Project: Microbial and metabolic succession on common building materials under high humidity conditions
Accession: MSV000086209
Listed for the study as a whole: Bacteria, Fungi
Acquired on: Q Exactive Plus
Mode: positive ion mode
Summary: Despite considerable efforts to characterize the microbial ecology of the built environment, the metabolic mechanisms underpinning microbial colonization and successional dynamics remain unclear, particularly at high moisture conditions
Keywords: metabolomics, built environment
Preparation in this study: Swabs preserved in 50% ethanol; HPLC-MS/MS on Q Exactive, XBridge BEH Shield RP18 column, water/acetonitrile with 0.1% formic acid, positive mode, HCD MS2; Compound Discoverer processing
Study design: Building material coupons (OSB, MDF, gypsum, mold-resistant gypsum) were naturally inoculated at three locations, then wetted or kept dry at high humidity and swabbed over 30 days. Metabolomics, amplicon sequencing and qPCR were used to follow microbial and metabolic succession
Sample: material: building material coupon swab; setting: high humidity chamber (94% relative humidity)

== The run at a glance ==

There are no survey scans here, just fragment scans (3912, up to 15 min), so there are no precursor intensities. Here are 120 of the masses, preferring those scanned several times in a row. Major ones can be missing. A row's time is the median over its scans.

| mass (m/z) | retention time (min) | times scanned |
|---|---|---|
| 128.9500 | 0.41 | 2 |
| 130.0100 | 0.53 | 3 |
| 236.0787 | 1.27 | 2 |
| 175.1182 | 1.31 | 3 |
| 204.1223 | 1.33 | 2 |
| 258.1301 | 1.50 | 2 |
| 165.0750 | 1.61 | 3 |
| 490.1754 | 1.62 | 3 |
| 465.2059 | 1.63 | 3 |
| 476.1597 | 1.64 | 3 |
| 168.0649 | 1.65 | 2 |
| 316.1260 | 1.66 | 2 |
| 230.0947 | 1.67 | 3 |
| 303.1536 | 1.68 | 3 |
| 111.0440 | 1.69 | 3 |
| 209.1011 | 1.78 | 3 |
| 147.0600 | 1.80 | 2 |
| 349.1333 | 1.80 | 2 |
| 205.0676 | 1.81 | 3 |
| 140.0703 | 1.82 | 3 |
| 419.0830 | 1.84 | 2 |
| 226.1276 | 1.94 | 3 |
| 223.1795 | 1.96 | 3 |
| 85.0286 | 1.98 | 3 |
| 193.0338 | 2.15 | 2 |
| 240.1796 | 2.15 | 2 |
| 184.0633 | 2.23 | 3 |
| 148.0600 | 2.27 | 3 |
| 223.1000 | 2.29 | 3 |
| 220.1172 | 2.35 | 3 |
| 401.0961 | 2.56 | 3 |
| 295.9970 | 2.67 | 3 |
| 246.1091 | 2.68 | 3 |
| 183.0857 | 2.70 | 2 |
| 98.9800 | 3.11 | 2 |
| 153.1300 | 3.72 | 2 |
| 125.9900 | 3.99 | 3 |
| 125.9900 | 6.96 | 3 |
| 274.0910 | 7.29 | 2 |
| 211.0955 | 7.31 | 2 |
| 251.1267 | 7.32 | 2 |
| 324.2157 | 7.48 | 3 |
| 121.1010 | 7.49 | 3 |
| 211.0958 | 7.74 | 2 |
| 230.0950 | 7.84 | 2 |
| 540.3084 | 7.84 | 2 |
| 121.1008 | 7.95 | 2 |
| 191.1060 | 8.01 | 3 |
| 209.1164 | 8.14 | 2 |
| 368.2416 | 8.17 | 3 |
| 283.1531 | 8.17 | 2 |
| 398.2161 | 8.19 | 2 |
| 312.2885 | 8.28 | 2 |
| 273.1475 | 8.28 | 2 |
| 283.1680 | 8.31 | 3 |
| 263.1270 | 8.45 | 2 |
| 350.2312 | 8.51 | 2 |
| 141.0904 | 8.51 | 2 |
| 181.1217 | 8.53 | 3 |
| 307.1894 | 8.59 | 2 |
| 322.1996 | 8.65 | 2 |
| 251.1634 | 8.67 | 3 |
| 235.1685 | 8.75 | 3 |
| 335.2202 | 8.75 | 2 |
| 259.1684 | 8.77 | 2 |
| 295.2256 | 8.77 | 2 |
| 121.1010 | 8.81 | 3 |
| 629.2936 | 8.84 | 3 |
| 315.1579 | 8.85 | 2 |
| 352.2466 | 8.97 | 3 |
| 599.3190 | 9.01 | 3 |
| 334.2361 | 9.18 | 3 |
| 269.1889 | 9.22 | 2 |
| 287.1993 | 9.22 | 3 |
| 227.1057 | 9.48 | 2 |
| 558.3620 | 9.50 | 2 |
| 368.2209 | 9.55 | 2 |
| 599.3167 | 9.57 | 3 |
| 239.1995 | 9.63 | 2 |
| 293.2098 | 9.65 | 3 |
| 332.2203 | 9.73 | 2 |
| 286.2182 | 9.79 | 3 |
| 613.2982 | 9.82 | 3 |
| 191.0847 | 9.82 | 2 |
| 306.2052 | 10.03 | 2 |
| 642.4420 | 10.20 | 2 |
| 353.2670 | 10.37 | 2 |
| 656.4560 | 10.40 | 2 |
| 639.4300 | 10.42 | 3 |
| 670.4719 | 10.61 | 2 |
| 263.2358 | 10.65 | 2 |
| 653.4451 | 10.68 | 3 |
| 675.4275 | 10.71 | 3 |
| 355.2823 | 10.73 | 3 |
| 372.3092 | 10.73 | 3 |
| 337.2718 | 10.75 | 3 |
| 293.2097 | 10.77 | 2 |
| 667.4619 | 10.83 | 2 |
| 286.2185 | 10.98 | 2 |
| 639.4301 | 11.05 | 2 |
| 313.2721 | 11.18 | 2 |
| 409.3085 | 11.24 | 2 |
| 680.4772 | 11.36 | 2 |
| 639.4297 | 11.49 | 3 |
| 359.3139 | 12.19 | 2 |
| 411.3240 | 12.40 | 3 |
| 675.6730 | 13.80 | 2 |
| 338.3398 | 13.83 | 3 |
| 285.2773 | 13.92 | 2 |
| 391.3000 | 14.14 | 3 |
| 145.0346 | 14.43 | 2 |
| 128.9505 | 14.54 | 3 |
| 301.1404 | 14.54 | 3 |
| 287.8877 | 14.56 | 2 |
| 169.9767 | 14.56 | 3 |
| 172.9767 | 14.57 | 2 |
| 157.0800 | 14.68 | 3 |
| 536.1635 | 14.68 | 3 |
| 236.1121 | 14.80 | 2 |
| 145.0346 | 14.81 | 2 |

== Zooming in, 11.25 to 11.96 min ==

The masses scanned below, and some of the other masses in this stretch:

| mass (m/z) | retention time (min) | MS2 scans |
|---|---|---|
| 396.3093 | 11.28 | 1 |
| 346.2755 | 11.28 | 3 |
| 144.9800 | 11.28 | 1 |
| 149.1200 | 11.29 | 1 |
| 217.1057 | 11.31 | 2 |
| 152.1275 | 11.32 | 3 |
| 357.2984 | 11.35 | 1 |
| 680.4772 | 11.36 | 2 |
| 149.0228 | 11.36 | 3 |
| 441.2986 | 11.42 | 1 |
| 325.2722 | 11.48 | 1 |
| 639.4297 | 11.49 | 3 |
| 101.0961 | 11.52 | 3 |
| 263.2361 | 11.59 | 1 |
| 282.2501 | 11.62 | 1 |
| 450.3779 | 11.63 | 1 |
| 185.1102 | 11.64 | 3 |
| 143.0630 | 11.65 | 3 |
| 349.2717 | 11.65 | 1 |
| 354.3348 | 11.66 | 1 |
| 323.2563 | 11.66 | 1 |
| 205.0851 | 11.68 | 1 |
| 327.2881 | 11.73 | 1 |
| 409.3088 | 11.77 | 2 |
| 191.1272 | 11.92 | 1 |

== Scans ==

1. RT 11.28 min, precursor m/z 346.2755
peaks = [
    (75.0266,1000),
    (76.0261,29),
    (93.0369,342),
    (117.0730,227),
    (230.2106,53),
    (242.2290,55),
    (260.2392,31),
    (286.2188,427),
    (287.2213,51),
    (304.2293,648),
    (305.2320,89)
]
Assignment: Precursor loses C3H6 to 304.2293. Formula candidates: C19H40NO2S+ 0.13.

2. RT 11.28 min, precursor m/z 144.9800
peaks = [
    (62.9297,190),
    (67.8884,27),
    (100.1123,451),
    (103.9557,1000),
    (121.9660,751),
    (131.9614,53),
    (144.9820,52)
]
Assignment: Likely inorganic or metal-containing ion. (p = 0.80)

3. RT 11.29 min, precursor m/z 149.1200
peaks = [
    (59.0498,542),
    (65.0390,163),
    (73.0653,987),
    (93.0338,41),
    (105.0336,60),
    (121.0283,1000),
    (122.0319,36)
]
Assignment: Not annotated.

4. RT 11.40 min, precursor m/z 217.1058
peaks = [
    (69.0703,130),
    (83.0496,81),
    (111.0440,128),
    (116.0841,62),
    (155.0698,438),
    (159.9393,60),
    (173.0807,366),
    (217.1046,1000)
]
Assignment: Formula candidates: C10H17O5+ 0.85. The first would be C10H16O5 as [M+H]+. If C10H17O5+: assigned ions: 173.0807 C8H13O4+, 155.0698 C8H11O3+, 111.0440 C6H7O2+, 83.0496 C5H7O+, 69.0703 C5H9+. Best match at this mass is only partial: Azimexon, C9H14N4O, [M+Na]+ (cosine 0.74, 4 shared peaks).

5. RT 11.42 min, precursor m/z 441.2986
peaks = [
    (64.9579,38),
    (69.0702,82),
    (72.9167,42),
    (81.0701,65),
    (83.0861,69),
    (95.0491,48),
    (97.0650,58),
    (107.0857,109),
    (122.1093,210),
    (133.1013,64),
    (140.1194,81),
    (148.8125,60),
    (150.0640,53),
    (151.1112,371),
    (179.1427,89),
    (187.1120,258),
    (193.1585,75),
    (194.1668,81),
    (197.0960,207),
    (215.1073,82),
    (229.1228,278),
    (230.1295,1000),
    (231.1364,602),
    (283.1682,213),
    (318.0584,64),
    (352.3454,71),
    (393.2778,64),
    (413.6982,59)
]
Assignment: Ion C28H41O4+, likely [M+H]+ of C28H40O4; structure open. (p = 0.75).
Peak formulas, by exact mass: m/z 69.0702 C5H9+; m/z 81.0701 C6H9+; m/z 83.0861 C6H11+; m/z 95.0491 C6H7O+; m/z 97.0650 C6H9O+; m/z 107.0857 C8H11+; m/z 133.1013 C10H13+; m/z 151.1112 C10H15O+; m/z 179.1427 C12H19O+; m/z 187.1120 C13H15O+; m/z 193.1585 C13H21O+; m/z 197.0960 C14H13O+; m/z 215.1073 C14H15O2+; m/z 229.1228 C15H17O2+; m/z 230.1295 C15H18O2+•; m/z 283.1682 C19H23O2+; m/z 393.2778 C27H37O2+ (CH4O2 lost)

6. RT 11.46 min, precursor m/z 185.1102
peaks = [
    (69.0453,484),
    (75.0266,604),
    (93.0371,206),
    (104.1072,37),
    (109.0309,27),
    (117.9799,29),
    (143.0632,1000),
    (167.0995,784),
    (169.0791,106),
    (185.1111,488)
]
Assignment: Precursor loses H2O to 167.0995, C3H6 to 143.0632. Low-mass fragments fit 69.0453 C3H5N2+.

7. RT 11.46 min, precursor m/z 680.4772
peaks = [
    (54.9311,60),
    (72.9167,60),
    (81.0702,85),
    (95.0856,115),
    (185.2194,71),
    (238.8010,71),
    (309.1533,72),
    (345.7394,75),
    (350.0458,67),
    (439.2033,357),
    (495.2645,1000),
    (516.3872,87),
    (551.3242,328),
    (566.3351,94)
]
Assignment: Tentatively Tris(2,4-di-tert-butylphenyl)phosphate, CC(C)(C)c1ccc(OP(=O)(Oc2ccc(C(C)(C)C)cc2C(C)(C)C)Oc2ccc(C(C)(C)C)cc2C(C)(C)C)c(C(C)(C)C)c1 or a related isomer (C42H63O4P, [M+NH4]+). (p = 0.57).
Peak formulas, by exact mass: m/z 81.0702 C6H9+; m/z 95.0856 C7H11+; m/z 439.2033 C26H32O4P+; m/z 495.2645 C30H40O4P+
Structure candidates for C42H63O4P [M+NH4]+, most likely first: Tris(2,4-di-tert-butylphenyl)phosphate, CC(C)(C)c1ccc(OP(=O)(Oc2ccc(C(C)(C)C)cc2C(C)(C)C)Oc2ccc(C(C)(C)C)cc2C(C)(C)C)c(C(C)(C)C)c1: 0.22; tris(3,5-ditert-butylphenyl) phosphate, CC(C)(C)c1cc(OP(=O)(Oc2cc(C(C)(C)C)cc(C(C)(C)C)c2)Oc2cc(C(C)(C)C)cc(C(C)(C)C)c2)cc(C(C)(C)C)c1: 0.03; something else: 0.75

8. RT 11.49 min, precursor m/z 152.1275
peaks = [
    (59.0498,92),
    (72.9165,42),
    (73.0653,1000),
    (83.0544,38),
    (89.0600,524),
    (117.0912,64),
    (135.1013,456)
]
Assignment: [M+NH4]+ of C6H14O3, probably 2-(2-Ethoxyethoxy)ethanol, CCOCCOCCO. (p = 0.81). Likely class: Organooxygen compounds.
Peak formulas, by exact mass: m/z 59.0498 C3H7O+; m/z 73.0653 C4H9O+; m/z 89.0600 C4H9O2+; m/z 117.0912 C6H13O2+ (H2O + NH3 lost); m/z 135.1013 C6H15O3+ (NH3 lost)
Structure candidates for C6H14O3 [M+NH4]+, most likely first: 2-(2-Ethoxyethoxy)ethanol, CCOCCOCCO: 0.81; something else: 0.19

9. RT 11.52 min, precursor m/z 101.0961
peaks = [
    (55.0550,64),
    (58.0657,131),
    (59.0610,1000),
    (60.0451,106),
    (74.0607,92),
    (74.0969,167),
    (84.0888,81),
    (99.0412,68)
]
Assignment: Tentative composition C6H13O+. A better scan would help confirm this. Much of the strong signal is not assigned to this ion.

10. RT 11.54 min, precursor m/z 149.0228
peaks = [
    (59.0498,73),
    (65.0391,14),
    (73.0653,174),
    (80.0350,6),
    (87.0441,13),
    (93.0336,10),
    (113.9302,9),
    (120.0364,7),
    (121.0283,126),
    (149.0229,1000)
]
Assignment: Ion formula C8H5O3+; adduct and structure open.

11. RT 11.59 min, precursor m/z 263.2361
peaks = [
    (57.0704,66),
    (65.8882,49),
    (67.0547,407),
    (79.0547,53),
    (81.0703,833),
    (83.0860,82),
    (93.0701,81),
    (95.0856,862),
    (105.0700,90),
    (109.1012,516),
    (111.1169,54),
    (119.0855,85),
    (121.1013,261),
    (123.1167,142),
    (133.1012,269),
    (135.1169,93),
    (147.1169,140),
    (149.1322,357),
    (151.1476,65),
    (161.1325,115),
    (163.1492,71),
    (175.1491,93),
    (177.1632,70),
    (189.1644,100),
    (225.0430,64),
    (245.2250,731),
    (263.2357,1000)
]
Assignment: Ion formula C18H31O+; adduct and structure open. (p = 1.00). Likely class: Fatty Acyls.
Peak formulas, by exact mass: m/z 57.0704 C4H9+; m/z 67.0547 C5H7+; m/z 79.0547 C6H7+; m/z 81.0703 C6H9+; m/z 83.0860 C6H11+; m/z 93.0701 C7H9+; m/z 95.0856 C7H11+; m/z 105.0700 C8H9+; m/z 109.1012 C8H13+; m/z 111.1169 C8H15+; m/z 119.0855 C9H11+; m/z 121.1013 C9H13+; m/z 123.1167 C9H15+; m/z 133.1012 C10H13+; m/z 135.1169 C10H15+; m/z 147.1169 C11H15+; m/z 149.1322 C11H17+; m/z 151.1476 C11H19+; m/z 161.1325 C12H17+; m/z 177.1632 C13H21+ (C5H10O lost); m/z 189.1644 C14H21+ (C4H10O lost); m/z 263.2357 precursor

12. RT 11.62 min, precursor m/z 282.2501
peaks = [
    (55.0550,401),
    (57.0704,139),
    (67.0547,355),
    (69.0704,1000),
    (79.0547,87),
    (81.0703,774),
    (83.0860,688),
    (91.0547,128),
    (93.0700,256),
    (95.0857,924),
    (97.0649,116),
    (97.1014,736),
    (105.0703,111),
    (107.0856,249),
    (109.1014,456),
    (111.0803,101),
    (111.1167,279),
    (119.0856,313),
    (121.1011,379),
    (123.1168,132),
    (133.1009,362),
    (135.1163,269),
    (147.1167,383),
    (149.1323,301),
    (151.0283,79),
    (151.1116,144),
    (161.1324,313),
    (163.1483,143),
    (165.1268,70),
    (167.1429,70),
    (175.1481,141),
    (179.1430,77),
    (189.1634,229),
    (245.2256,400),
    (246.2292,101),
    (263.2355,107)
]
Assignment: Tentative composition C18H33O2+. The selected precursor is its M+1 isotope peak. (p = 0.79)

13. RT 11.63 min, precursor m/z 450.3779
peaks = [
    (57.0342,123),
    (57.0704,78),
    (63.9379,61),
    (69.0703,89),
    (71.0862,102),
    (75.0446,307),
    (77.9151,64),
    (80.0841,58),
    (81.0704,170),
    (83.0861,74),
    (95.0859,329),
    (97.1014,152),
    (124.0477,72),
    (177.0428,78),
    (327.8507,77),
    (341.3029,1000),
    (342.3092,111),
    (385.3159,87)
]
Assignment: Ion formula C24H52NO6+; adduct and structure open. (p = 0.98). Likely class: Glycerolipids.
Peak formulas, by exact mass: m/z 57.0342 C3H5O+; m/z 57.0704 C4H9+; m/z 69.0703 C5H9+; m/z 71.0862 C5H11+; m/z 75.0446 C3H7O2+; m/z 81.0704 C6H9+; m/z 83.0861 C6H11+; m/z 95.0859 C7H11+; m/z 97.1014 C7H13+

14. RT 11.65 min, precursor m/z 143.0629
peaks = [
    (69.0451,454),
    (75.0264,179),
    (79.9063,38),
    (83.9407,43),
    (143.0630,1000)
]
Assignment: Ion C6H11N2S+, likely [M+H]+ of C6H10N2S; structure open. (p = 0.89).
Peak formulas, by exact mass: m/z 69.0451 C3H5N2+ (C3H6S lost); m/z 75.0264 C3H7S+ (C3H4N2 lost); m/z 143.0630 precursor

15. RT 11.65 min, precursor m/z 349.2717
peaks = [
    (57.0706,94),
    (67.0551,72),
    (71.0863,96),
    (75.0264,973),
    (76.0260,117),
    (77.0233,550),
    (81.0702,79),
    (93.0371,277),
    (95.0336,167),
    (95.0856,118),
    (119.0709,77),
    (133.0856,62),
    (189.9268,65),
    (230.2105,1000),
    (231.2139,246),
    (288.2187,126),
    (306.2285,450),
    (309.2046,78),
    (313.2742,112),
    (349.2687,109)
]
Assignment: Ion formula C22H37O3+; adduct and structure open. A better scan would help confirm this. Much of the strong signal is not assigned to this ion.

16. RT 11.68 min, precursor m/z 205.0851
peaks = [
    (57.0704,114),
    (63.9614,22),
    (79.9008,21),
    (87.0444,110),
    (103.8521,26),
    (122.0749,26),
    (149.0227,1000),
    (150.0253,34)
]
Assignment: [M+H-H2O]+ of C12H14O4; best candidate, uncertain: Monobutyl phthalate, CCCCOC(=O)c1ccccc1C(=O)O. (p = 0.66).
Peak formulas, by exact mass: m/z 57.0704 C4H9+; m/z 87.0444 C4H7O2+; m/z 149.0227 C8H5O3+ (C4H8 lost)
Structure candidates for C12H14O4 [M+H-H2O]+, most likely first: Monobutyl phthalate, CCCCOC(=O)c1ccccc1C(=O)O: 0.66; something else: 0.34

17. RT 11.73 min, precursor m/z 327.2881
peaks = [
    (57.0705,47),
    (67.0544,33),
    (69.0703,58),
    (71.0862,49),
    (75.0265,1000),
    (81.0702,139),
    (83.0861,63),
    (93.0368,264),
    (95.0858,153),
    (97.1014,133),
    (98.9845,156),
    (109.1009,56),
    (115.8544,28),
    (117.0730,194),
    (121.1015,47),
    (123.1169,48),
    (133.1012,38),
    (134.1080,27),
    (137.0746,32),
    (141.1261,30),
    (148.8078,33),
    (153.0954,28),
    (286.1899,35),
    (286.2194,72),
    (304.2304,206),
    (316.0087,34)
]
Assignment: Low-mass fragments fit 109.1009 C8H13+, 97.1014 C7H13+, 95.0858 C7H11+, 83.0861 C6H11+, 81.0702 C6H9+, 69.0703 C5H9+.

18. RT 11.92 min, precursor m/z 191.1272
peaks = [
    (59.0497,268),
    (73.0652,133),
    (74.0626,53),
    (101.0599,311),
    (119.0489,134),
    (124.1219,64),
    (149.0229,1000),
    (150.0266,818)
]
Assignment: Ion C9H19O4+, likely [M+H]+ of C9H18O4; structure open. Much of the strong signal is not assigned to this ion.

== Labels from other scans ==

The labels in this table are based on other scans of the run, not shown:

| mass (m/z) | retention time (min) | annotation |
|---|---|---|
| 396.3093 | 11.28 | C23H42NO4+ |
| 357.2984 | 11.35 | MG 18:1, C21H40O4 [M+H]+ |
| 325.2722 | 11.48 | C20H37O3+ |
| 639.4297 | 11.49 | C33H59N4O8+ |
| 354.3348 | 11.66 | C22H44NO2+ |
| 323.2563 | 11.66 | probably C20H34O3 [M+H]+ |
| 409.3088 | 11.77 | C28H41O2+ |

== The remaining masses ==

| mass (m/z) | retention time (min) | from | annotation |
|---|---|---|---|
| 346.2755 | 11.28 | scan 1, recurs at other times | no label (perhaps background, or a peak's tail) |
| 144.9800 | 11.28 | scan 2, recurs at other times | probably an inorganic or metal-containing ion (perhaps background, or a peak's tail) |
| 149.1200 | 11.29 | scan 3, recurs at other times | no label (perhaps background, or a peak's tail) |
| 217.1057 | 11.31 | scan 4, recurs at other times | no label (perhaps background, or a peak's tail) |
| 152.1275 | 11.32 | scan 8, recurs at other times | likely 2-(2-Ethoxyethoxy)ethanol, C6H14O3 [M+NH4]+, usually a lab contaminant (perhaps background, or a peak's tail) |
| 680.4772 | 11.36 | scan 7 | tentatively Tris(2,4-di-tert-butylphenyl)phosphate or an isomer, C42H63O4P [M+NH4]+, usually a lab contaminant |
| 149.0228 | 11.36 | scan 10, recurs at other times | probably C8H5O3+ (perhaps background, or a peak's tail) |
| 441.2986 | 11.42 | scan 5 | probably C28H40O4 [M+H]+ |
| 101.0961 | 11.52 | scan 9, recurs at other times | tentatively C6H13O+ (the spectrum may be mixed) (perhaps background, or a peak's tail) |
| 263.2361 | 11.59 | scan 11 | C18H31O+ |
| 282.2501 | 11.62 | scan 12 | perhaps an isotope peak of C18H33O2+ |
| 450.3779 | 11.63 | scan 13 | C24H52NO6+ |
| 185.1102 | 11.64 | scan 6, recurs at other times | no label (perhaps background, or a peak's tail) |
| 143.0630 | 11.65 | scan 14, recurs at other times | probably C6H10N2S [M+H]+ (perhaps background, or a peak's tail) |
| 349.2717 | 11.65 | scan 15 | probably C22H37O3+ (the spectrum may be mixed) |
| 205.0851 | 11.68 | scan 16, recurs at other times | tentatively Monobutyl phthalate, C12H14O4 [M+H-H2O]+, usually a lab contaminant (perhaps background, or a peak's tail) |
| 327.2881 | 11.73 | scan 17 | no label |
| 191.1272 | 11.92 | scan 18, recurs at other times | probably C9H18O4 [M+H]+ (the spectrum may be mixed) (perhaps background, or a peak's tail) |